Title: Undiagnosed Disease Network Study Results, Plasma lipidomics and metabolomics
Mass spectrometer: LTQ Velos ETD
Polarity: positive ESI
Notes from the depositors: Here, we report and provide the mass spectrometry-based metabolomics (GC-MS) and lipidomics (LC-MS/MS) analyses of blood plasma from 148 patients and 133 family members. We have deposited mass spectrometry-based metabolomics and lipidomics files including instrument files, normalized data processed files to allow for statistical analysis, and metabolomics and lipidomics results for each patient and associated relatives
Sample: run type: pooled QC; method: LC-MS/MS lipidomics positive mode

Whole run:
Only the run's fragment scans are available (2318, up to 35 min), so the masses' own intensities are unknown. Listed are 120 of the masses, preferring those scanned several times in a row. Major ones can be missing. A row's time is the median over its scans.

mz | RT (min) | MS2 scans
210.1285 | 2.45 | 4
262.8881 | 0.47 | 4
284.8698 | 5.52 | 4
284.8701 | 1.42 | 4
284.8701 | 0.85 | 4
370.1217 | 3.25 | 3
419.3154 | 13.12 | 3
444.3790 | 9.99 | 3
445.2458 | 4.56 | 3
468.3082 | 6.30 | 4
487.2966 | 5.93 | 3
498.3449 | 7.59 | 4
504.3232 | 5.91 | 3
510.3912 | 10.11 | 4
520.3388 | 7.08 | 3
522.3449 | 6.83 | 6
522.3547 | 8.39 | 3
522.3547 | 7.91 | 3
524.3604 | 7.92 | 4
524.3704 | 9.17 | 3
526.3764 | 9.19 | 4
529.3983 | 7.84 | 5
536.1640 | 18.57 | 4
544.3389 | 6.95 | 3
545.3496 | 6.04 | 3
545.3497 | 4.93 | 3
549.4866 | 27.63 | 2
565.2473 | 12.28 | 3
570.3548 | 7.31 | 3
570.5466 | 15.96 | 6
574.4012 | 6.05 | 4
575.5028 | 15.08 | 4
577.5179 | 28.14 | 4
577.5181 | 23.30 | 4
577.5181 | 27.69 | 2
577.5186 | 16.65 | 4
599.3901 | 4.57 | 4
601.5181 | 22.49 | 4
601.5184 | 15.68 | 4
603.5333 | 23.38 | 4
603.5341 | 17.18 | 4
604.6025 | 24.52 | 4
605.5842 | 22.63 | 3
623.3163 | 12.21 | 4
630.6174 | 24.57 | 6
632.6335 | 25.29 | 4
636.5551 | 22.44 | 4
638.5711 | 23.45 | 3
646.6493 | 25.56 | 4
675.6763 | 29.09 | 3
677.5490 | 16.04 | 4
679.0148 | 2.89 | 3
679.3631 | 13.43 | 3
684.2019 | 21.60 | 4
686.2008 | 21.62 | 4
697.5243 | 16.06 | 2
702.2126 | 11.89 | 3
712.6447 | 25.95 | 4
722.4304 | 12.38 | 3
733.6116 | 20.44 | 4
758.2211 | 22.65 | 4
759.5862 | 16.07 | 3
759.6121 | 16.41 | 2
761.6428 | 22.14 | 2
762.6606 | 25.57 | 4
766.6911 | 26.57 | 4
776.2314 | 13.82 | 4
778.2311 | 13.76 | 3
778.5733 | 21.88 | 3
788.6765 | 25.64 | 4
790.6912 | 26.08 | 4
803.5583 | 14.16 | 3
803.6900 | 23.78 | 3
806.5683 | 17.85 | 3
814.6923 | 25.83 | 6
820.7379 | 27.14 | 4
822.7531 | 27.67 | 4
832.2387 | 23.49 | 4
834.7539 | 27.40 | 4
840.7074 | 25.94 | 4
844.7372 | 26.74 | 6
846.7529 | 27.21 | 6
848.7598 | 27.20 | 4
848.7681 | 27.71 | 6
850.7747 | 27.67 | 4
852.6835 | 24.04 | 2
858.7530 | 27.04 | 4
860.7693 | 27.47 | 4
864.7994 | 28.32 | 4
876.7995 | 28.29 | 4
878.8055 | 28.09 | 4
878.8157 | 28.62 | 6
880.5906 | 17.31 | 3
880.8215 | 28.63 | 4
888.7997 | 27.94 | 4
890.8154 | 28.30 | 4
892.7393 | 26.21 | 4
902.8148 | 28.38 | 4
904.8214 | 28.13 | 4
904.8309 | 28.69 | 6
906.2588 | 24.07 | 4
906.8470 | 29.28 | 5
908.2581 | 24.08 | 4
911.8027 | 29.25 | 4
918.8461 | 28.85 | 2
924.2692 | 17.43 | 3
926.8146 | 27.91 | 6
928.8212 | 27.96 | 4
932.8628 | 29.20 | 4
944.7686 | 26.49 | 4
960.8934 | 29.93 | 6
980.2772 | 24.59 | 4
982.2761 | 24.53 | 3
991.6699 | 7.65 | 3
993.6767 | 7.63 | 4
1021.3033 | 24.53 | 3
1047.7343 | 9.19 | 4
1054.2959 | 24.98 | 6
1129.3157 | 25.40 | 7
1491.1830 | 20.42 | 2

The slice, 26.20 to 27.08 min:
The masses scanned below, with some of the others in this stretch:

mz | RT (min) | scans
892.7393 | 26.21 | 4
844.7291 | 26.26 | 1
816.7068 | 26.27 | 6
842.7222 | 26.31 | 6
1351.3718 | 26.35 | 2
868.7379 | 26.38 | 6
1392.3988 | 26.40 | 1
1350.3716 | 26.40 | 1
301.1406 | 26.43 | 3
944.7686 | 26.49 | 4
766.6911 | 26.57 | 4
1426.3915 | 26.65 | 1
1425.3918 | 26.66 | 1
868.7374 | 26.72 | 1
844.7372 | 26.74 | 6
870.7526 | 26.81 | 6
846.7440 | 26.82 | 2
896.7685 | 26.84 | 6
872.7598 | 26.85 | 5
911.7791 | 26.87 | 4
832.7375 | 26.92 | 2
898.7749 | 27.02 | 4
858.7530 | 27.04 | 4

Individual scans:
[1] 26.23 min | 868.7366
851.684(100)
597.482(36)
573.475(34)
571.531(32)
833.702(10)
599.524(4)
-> Ion formula C55H98NO6+; adduct and structure open. Much of the strong signal is not assigned to this ion.

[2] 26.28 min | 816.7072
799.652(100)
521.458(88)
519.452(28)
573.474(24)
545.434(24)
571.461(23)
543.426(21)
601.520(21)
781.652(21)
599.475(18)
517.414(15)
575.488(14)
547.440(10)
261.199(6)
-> Best ion formula, uncertain: C51H94NO6+.

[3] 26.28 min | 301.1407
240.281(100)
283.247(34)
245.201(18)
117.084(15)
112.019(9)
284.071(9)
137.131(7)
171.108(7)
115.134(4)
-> Best ion formula, uncertain: C16H22NaO4+. A better scan would help confirm this. Much of the strong signal is not assigned to this ion.

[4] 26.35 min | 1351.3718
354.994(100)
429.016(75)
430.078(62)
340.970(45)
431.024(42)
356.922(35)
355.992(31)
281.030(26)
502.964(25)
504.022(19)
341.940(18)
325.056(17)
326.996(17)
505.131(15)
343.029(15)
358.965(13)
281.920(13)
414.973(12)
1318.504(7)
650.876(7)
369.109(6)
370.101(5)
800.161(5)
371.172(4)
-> Reads as siloxane background ion. A better scan would help confirm this.

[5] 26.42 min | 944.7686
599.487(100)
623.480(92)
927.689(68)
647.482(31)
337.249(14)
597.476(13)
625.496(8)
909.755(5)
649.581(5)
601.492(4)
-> Best ion formula, uncertain: C61H102NO6+. Much of the strong signal is not assigned to this ion.

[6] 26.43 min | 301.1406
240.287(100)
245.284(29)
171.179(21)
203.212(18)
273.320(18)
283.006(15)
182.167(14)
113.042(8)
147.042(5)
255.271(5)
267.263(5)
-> Best ion formula, uncertain: C16H22NaO4+. A better scan would help confirm this. Much of the strong signal is not assigned to this ion.

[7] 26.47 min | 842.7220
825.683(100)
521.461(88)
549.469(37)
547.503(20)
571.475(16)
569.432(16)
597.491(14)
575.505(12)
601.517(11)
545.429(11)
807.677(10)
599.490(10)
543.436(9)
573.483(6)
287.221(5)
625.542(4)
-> Ion formula C53H96NO6+; adduct and structure open.

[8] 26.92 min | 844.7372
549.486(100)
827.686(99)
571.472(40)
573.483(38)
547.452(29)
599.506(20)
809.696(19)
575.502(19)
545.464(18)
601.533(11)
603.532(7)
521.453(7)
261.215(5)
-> Best ion formula, uncertain: C53H98NO6+.
Assigned peaks:
599.506 C39H67O4+
575.502 C37H67O4+
571.472 C37H63O4+
549.486 C35H65O4+

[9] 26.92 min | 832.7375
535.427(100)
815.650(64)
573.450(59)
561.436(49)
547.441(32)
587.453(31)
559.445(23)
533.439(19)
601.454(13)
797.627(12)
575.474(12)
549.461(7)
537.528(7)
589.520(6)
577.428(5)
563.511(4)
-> Best ion formula, uncertain: C52H98NO6+. Much of the strong signal is not assigned to this ion.

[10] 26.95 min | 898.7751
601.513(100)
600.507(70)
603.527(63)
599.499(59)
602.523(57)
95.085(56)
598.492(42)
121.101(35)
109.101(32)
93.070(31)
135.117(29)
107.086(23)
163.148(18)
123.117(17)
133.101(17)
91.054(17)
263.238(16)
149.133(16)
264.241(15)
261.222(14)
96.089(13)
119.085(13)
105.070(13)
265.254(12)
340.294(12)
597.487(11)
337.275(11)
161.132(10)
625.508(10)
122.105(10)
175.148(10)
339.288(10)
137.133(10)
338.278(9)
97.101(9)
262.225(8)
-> Ion formula C57H102NO6+; adduct and structure open. The selected precursor is its M+2 isotope peak.

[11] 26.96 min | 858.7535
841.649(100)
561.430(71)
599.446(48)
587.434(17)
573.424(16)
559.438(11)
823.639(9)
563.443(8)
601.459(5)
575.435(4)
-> Ion formula C54H100NO6+; adduct and structure open. A better scan would help confirm this. Much of the strong signal is not assigned to this ion.

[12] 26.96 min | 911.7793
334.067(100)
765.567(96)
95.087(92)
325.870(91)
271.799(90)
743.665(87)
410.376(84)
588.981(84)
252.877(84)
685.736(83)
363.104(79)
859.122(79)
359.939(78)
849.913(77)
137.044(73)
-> Ion formula C57H103N2O6+; adduct and structure open. Another ion of the same compound would help confirm this.

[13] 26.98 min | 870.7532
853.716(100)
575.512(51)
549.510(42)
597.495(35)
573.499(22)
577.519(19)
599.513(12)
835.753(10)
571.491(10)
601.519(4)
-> Ion formula C55H100NO6+; adduct and structure open.

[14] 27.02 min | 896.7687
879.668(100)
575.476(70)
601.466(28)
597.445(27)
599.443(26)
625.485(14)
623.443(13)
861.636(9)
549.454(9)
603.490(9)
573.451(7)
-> Best ion formula, uncertain: C57H102NO6+. Much of the strong signal is not assigned to this ion.

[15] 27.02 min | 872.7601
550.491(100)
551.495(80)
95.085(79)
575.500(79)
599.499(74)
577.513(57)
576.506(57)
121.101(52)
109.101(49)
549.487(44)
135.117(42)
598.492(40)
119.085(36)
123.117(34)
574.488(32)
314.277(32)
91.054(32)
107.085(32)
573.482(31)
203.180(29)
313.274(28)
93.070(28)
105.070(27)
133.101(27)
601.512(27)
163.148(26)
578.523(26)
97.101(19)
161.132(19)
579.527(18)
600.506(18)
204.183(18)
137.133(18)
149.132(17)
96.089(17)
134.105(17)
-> Ion formula C55H100NO6+; adduct and structure open. The selected precursor is its M+2 isotope peak.

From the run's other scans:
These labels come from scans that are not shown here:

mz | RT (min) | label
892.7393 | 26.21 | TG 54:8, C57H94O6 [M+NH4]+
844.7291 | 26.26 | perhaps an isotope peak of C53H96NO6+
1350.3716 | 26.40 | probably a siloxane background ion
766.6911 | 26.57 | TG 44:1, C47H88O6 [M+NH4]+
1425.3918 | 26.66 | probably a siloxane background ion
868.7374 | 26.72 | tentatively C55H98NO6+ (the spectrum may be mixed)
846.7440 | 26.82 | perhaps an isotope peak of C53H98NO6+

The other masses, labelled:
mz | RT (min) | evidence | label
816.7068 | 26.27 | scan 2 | tentatively C51H94NO6+
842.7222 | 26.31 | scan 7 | probably C53H96NO6+
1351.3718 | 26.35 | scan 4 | probably a siloxane background ion
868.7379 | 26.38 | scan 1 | probably C55H98NO6+ (the spectrum may be mixed)
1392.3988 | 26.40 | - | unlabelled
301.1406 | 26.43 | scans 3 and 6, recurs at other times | tentatively C16H22NaO4+ (the spectrum may be mixed) (perhaps background, or a peak's tail)
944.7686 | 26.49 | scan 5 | tentatively C61H102NO6+ (the spectrum may be mixed)
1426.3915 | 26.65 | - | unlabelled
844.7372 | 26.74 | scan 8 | tentatively C53H98NO6+
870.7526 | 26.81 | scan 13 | probably C55H100NO6+
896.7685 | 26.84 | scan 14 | tentatively C57H102NO6+ (the spectrum may be mixed)
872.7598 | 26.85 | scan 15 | perhaps an isotope peak of C55H100NO6+
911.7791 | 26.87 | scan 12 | probably C57H103N2O6+
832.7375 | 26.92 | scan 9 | tentatively C52H98NO6+ (the spectrum may be mixed)
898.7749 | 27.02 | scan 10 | perhaps an isotope peak of C57H102NO6+
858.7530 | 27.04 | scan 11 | probably C54H100NO6+ (the spectrum may be mixed)